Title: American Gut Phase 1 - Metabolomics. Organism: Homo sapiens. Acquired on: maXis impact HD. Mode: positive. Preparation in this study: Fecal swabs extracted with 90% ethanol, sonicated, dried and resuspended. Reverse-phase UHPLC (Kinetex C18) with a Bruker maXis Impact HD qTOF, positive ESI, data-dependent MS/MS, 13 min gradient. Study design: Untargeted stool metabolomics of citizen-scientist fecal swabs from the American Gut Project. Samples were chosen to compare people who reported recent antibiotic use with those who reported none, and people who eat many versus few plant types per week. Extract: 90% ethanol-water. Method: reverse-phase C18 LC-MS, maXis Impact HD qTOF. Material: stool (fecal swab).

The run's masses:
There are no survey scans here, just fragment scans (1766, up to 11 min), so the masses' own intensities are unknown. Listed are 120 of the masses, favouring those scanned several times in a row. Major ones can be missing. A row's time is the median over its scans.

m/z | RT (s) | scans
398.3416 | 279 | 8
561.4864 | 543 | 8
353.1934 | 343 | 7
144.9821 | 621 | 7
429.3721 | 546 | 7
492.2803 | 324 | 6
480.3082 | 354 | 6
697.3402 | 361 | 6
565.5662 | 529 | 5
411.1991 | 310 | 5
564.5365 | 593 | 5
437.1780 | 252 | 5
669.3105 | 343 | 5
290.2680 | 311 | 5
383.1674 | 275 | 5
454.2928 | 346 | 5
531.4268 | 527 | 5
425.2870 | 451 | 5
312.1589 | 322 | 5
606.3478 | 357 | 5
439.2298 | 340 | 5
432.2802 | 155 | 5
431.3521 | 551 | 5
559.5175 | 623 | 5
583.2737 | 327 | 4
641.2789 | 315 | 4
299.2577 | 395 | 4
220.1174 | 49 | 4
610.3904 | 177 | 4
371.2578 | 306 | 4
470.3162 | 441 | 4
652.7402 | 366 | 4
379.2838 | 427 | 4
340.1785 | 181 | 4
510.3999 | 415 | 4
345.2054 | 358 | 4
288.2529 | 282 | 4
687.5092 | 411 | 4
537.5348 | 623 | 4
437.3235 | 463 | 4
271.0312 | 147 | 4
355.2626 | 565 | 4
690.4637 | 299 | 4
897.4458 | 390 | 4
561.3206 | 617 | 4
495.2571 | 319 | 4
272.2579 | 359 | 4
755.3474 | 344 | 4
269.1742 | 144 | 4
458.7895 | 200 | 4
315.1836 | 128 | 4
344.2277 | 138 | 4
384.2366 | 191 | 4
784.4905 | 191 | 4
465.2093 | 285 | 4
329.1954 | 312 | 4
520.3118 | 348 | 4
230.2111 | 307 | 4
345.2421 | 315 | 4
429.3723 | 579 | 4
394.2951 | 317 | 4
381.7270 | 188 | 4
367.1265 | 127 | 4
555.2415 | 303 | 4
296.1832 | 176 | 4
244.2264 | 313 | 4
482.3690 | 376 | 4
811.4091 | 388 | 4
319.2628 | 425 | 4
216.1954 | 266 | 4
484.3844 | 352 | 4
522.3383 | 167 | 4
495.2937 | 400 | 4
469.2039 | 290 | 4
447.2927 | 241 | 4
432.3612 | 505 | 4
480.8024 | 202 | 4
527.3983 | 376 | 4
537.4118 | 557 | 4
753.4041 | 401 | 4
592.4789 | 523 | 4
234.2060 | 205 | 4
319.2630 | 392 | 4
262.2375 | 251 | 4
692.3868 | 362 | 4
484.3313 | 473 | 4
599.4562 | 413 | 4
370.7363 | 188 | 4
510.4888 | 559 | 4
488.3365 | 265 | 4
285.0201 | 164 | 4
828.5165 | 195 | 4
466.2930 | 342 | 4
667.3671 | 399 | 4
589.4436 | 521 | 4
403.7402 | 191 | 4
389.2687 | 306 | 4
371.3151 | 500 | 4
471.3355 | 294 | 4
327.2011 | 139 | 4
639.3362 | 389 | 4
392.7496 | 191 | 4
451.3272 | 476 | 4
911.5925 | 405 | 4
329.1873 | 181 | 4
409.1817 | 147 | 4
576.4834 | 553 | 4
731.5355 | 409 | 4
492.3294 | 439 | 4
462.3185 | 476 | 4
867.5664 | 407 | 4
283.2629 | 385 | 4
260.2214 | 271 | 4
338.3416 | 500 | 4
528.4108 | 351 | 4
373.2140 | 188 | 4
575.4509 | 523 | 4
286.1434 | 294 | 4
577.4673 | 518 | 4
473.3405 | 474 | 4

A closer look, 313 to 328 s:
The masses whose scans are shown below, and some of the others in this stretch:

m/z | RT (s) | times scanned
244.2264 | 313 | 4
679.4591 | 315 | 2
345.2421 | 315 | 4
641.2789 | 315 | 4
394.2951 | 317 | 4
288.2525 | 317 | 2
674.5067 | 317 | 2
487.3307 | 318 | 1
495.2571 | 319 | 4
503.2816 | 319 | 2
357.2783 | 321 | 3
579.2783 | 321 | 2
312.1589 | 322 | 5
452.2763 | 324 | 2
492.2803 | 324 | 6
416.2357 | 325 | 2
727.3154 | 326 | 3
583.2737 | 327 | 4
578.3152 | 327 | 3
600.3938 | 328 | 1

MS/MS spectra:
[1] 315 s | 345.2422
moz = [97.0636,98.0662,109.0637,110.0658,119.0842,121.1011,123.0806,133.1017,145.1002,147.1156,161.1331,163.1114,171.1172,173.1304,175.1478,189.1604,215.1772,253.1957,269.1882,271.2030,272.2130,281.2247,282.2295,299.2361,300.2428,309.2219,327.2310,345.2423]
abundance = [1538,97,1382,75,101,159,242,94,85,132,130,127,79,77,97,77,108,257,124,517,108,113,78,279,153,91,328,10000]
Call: [M+H]+ of C22H32O3; best candidate, uncertain: 3-oxo-23,24-bisnor-4-cholenoate, CC(C(=O)O)C1CCC2C3CCC4=CC(=O)CCC4(C)C3CCC12C.
Ranked candidates for C22H32O3 [M+H]+:
3-oxo-23,24-bisnor-4-cholenoate, CC(C(=O)O)C1CCC2C3CCC4=CC(=O)CCC4(C)C3CCC12C 56%
CC(O)(C=O)C1CCC2C3CCC4=CC(=O)CCC4(C)C3CCC21C 6%
Testosterone propionate, CCC(=O)OC1CCC2C3CC=C4CC(=O)CCC4(C)C3CCC12C 4%
not listed 34%
Annotated peaks:
97.0636 C6H9O+
109.0637 C7H9O+
121.1011 C9H13+
123.0806 C8H11O+
133.1017 C10H13+
145.1002 C11H13+
147.1156 C11H15+ (C11H18O3 lost)
161.1331 C12H17+ (C10H16O3 lost)
163.1114 C11H15O+ (C11H18O2 lost)
171.1172 C13H15+ (C9H18O3 lost)
175.1478 C13H19+ (C9H14O3 lost)
253.1957 C19H25+ (C3H8O3 lost)
269.1882 C19H25O+ (C3H8O2 lost)
281.2247 C21H29+ (CH2O2 + H2O lost)
299.2361 C21H31O+ (CH2O2 lost)
309.2219 C22H29O+ (2 H2O lost)
327.2310 C22H31O2+ (H2O lost)
345.2423 precursor

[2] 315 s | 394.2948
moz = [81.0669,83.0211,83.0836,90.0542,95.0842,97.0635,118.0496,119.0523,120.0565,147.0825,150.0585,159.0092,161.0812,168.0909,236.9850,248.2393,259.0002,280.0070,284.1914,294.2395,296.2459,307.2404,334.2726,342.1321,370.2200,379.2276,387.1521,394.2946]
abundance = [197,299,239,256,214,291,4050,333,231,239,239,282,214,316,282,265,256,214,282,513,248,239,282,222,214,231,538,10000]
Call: Tentative composition C23H40NO4+. This scan alone may not settle the call.
Annotated peaks:
90.0542 C3H8NO2+
118.0496 C4H8NO3+
161.0812 C7H13O4+
334.2726 C21H36NO2+ (C2H4O2 lost)
394.2946 precursor

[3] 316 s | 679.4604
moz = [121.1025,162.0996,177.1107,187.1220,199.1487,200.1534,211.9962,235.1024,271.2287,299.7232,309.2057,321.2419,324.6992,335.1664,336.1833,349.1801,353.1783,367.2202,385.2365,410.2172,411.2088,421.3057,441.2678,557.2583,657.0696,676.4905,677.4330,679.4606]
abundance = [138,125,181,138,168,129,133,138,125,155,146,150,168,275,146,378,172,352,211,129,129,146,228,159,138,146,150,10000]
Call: Tentative composition C33H68NaO12+. This ion alone may not settle the call.

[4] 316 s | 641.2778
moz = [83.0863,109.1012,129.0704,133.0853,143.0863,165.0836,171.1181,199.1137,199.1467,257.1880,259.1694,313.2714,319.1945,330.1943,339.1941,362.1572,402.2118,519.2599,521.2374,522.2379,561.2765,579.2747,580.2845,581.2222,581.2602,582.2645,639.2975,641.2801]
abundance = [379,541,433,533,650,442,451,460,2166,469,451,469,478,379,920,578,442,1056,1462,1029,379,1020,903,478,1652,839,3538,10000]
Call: Tentative composition C29H46NaO14+. This scan alone may not settle the call.
Annotated peaks:
83.0863 C6H11+
109.1012 C8H13+
129.0704 C10H9+
133.0853 C6H13O3+
143.0863 C11H11+
199.1467 C15H19+
259.1694 C17H23O2+
313.2714 C19H37O3+
362.1572 C16H26O9+•
519.2599 C28H39O9+
579.2747 C28H44NaO11+ (CH2O3 lost)
580.2845 C28H45NaO11+•
581.2222 C26H38NaO13+ (C3H8O lost)
581.2602 C29H41O12+
641.2801 precursor

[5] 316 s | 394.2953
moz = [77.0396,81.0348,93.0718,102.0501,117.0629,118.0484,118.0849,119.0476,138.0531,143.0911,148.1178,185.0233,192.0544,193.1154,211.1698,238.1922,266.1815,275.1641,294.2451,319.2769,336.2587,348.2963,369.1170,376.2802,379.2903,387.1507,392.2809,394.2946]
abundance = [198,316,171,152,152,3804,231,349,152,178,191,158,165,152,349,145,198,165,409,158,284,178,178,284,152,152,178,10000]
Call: Tentative composition C23H40NO4+.

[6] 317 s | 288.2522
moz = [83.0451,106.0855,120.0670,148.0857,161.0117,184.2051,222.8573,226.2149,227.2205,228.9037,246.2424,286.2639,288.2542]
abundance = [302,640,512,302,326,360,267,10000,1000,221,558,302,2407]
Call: [M+H]+ of C16H33NO3; a weak lead is N-[2-(2-hydroxyethoxy)ethyl]dodecanamide, CCCCCCCCCCCC(=O)NCCOCCO or something close to it. Likely class: Fatty Acyls.
Annotated peaks:
106.0855 C4H12NO2+ (C12H22O lost)
226.2149 C14H28NO+ (C2H6O2 lost)
246.2424 C14H32NO2+ (C2H2O lost)
288.2542 precursor

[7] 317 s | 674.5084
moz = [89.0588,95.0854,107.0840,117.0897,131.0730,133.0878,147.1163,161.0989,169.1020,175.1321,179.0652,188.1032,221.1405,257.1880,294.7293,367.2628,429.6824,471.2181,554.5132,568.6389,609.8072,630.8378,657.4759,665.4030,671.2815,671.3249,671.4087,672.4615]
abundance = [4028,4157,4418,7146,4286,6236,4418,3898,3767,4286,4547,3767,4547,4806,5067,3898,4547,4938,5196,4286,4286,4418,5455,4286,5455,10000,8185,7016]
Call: Tentative composition C33H72NO12+. This scan alone may not settle the call.

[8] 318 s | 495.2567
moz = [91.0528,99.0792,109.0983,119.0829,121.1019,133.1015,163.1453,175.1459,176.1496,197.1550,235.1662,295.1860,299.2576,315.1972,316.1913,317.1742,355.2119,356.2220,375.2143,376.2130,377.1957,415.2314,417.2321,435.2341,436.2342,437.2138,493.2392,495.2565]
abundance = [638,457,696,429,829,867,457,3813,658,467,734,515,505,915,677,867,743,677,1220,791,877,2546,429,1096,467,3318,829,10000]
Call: Tentative composition C24H40NaO9+.
Annotated peaks:
121.1019 C9H13+
133.1015 C10H13+
235.1662 C13H24NaO2+
295.1860 C15H28NaO4+
299.2576 C18H35O3+ (C6H5NaO6 lost)
355.2119 C19H31O6+ (C5H9NaO3 lost)
377.1957 C21H29O6+
435.2341 C22H36NaO7+ (C2H4O2 lost)
495.2565 precursor

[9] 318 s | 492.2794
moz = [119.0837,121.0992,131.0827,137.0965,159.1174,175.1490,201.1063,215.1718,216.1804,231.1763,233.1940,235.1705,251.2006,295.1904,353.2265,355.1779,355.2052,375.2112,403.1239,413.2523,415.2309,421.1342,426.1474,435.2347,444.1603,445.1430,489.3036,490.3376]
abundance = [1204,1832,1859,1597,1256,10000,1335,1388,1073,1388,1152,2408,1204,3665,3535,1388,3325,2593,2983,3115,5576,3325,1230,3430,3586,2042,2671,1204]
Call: Composition C23H42NO10+; not identified further. This scan alone may not settle the call.

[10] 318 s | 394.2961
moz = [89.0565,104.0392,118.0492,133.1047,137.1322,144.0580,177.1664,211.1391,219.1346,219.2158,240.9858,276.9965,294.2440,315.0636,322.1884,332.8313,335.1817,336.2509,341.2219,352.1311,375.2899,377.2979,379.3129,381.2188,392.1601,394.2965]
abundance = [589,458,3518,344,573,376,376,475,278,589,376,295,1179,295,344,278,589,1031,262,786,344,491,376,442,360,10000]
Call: Tentative composition C23H40NO4+. This scan alone may not settle the call.
Annotated peaks:
118.0492 C4H8NO3+
137.1322 C10H17+
294.2440 C18H32NO2+ (C5H8O2 lost)
336.2509 C20H34NO3+ (C3H6O lost)
394.2965 precursor

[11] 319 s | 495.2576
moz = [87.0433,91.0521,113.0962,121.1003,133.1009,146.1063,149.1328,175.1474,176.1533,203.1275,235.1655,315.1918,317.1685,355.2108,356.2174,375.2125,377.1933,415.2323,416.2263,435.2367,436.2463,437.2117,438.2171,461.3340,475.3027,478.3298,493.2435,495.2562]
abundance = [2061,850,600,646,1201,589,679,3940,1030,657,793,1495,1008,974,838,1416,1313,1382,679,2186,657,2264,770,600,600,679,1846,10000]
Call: Tentative composition C24H40NaO9+. This scan alone may not settle the call.
Annotated peaks:
87.0433 C4H7O2+
113.0962 C7H13O+
121.1003 C9H13+
133.1009 C10H13+
149.1328 C11H17+
175.1474 C13H19+
203.1275 C10H19O4+
235.1655 C13H24NaO2+
315.1918 C18H28NaO3+ (C6H12O6 lost)
355.2108 C19H31O6+ (C5H9NaO3 lost)
375.2125 C20H32NaO5+ (C4H8O4 lost)
415.2323 C21H35O8+ (C3H5NaO lost)
436.2463 C24H36O7+•
437.2117 C21H34NaO8+ (C3H6O lost)
495.2562 precursor

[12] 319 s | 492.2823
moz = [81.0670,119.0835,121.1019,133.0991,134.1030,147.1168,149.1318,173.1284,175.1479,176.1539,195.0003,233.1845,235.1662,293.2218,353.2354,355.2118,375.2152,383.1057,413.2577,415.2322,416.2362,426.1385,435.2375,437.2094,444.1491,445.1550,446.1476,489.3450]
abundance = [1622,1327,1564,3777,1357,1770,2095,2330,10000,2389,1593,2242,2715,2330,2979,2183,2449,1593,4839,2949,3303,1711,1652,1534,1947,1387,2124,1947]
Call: Tentative composition C23H42NO10+. This scan alone may not settle the call. Much of the strong signal is not assigned to this ion.

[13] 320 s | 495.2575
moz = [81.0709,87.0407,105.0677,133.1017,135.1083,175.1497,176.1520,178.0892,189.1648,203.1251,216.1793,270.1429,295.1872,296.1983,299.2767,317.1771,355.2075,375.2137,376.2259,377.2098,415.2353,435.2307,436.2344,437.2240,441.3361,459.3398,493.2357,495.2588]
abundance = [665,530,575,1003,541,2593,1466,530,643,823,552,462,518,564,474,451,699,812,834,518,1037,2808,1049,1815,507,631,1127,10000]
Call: Tentative composition C24H40NaO9+. This scan alone may not settle the call.

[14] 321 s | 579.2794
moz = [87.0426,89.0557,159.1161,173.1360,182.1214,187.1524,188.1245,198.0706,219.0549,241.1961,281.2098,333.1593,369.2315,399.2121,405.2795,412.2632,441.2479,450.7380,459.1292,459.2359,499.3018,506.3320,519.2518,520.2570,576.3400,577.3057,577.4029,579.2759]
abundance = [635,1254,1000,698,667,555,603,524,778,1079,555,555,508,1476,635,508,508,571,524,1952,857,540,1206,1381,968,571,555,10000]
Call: Tentative composition C28H44NaO11+. This scan alone may not settle the call.

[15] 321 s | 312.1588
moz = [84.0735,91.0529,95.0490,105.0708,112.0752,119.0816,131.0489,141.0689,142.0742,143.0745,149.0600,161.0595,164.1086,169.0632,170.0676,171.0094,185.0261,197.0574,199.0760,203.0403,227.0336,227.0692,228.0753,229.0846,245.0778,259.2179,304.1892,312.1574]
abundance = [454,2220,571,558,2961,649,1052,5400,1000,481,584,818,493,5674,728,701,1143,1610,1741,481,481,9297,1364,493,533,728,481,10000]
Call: [M+H]+ of C19H21NO3; best candidate, uncertain: Piperettine, O=C(C=CC=CC=Cc1ccc2c(c1)OCO2)N1CCCCC1. Likely class: Benzodioxoles.
Ranked candidates for C19H21NO3 [M+H]+:
Piperettine, O=C(C=CC=CC=Cc1ccc2c(c1)OCO2)N1CCCCC1 63%
not listed 37%
Annotated peaks:
95.0490 C6H7O+
112.0752 C6H10NO+
131.0489 C9H7O+ (C10H15NO2 lost)
141.0689 C11H9+ (C8H13NO3 lost)
149.0600 C9H9O2+ (C10H13NO lost)
161.0595 C10H9O2+ (C9H13NO lost)
199.0760 C13H11O2+ (C6H11NO lost)
227.0692 C14H11O3+ (C5H11N lost)
229.0846 C14H13O3+ (C5H9N lost)
312.1574 precursor

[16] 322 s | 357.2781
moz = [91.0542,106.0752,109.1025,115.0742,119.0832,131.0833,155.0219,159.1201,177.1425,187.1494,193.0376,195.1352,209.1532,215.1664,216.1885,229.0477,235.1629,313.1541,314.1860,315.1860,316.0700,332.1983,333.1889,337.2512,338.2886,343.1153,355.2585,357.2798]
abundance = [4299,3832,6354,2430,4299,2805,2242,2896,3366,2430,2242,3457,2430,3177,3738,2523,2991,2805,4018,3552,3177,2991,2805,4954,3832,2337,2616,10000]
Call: Tentative composition C24H37O2+. This scan alone may not settle the call.

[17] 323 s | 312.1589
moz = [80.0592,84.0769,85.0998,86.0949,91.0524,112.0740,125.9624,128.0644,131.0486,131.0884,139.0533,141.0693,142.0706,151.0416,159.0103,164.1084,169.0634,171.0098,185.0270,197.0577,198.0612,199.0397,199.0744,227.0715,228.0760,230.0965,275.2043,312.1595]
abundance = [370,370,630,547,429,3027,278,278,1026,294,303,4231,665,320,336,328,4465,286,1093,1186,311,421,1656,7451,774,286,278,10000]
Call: Composition C19H22NO3+; not identified further. This scan alone may not settle the call.

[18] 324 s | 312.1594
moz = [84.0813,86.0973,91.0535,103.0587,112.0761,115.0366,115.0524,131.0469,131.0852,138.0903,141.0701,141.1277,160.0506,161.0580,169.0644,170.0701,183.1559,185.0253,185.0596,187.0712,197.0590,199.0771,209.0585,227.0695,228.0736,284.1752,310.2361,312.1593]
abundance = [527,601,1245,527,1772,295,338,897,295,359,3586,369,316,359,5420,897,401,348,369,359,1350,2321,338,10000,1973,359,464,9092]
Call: [M+H]+ of C19H21NO3; best candidate, uncertain: Piperettine, O=C(C=CC=CC=Cc1ccc2c(c1)OCO2)N1CCCCC1. Likely class: Benzodioxoles.
Ranked candidates for C19H21NO3 [M+H]+:
Piperettine, O=C(C=CC=CC=Cc1ccc2c(c1)OCO2)N1CCCCC1 69%
not listed 31%
Annotated peaks:
84.0813 C5H10N+
91.0535 C7H7+
112.0761 C6H10NO+
141.0701 C11H9+ (C8H13NO3 lost)
169.0644 C12H9O+ (C7H13NO2 lost)
197.0590 C13H9O2+ (C6H13NO lost)
227.0695 C14H11O3+ (C5H11N lost)
312.1593 precursor

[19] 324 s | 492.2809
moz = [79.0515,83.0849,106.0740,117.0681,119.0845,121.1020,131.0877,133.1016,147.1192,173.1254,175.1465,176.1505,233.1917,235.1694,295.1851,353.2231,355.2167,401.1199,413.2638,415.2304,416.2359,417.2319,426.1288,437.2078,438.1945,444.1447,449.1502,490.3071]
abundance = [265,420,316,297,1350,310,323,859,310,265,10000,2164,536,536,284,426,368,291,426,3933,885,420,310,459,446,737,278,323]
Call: Composition C23H42NO10+; not identified further. This scan alone may not settle the call.

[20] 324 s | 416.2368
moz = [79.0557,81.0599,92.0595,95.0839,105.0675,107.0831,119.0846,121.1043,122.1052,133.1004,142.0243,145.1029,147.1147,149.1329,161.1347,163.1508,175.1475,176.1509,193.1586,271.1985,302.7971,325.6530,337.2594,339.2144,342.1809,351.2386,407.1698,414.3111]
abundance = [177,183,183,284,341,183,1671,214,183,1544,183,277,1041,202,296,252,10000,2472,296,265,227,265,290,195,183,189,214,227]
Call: [M+H]+ of C23H33N3O2S; best candidate, uncertain: Cc1cc(C(C)(C)C)cc(C)c1CN1CCN(c2ccc(S(N)(=O)=O)cc2)CC1.
Ranked candidates for C23H33N3O2S [M+H]+:
Cc1cc(C(C)(C)C)cc(C)c1CN1CCN(c2ccc(S(N)(=O)=O)cc2)CC1 51%
not listed 49%
Annotated peaks:
119.0846 C9H11+
133.1004 C10H13+
175.1475 C13H19+

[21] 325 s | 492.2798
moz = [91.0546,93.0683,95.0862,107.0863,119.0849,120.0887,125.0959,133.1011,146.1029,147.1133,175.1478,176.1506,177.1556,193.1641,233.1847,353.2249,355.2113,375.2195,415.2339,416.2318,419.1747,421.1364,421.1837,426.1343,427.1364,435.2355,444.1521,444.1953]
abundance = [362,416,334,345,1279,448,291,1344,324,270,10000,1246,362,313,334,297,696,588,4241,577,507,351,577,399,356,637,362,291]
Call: Ion C23H42NO10+, likely [M+NH4]+ of C23H38O10; structure open. Likely class: Carboxylic acids and derivatives.
Ranked candidates for C23H38O10 [M+NH4]+:
(4,6,7,9-tetraacetyloxy-5-propyldecan-2-yl) acetate, CCCC(C(CC(C)OC(C)=O)OC(C)=O)C(OC(C)=O)C(CC(C)OC(C)=O)OC(C)=O 9%
CCCC(CC(CC(CC(CC(C)OC(C)=O)OC(C)=O)OC(C)=O)OC(C)=O)OC(C)=O (in silico) 5%
not listed 86%
Annotated peaks:
119.0849 C9H11+
133.1011 C10H13+
175.1478 C13H19+
355.2113 C19H31O6+ (C4H11NO4 lost)
415.2339 C21H35O8+ (C2H7NO2 lost)

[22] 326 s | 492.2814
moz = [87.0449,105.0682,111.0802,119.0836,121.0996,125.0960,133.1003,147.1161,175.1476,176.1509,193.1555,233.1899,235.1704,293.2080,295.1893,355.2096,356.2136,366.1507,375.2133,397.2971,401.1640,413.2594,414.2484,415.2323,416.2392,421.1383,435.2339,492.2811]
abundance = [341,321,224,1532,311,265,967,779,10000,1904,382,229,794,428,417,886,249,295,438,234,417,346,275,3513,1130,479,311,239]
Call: Ion C23H42NO10+, likely [M+NH4]+ of C23H38O10; structure open.
Ranked candidates for C23H38O10 [M+NH4]+:
(4,6,7,9-tetraacetyloxy-5-propyldecan-2-yl) acetate, CCCC(C(CC(C)OC(C)=O)OC(C)=O)C(OC(C)=O)C(CC(C)OC(C)=O)OC(C)=O 9%
CCCC(CC(CC(CC(CC(C)OC(C)=O)OC(C)=O)OC(C)=O)OC(C)=O)OC(C)=O (in silico) 5%
not listed 86%
Annotated peaks:
133.1003 C10H13+
147.1161 C11H15+
175.1476 C13H19+
295.1893 C17H27O4+ (C6H15NO6 lost)
355.2096 C19H31O6+ (C4H11NO4 lost)
415.2323 C21H35O8+ (C2H7NO2 lost)
416.2392 C21H36O8+•
492.2811 precursor

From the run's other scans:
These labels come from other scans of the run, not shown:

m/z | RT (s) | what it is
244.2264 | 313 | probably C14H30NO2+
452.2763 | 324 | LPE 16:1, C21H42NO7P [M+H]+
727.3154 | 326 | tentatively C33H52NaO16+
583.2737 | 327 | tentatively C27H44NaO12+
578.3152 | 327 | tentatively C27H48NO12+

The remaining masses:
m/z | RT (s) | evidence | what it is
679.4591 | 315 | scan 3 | tentatively C33H68NaO12+
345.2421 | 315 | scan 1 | tentatively 3-oxo-23,24-bisnor-4-cholenoate, C22H32O3 [M+H]+
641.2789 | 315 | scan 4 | tentatively C29H46NaO14+
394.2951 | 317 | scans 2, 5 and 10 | tentatively C23H40NO4+
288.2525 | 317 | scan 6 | tentatively N-[2-(2-hydroxyethoxy)ethyl]dodecanamide or an isomer, C16H33NO3 [M+H]+, usually a lab contaminant
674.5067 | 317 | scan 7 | tentatively C33H72NO12+
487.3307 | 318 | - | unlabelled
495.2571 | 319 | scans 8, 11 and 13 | tentatively C24H40NaO9+
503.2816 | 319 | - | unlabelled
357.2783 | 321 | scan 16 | tentatively C24H37O2+
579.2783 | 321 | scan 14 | tentatively C28H44NaO11+
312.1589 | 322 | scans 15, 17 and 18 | tentatively Piperettine, C19H21NO3 [M+H]+
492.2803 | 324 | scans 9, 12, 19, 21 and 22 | probably C23H38O10 [M+NH4]+
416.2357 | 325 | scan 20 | tentatively Cc1cc(C(C)(C)C)cc(C)c1CN1CCN(c2ccc(S(N)(=O)=O)cc2)CC1, C23H33N3O2S [M+H]+
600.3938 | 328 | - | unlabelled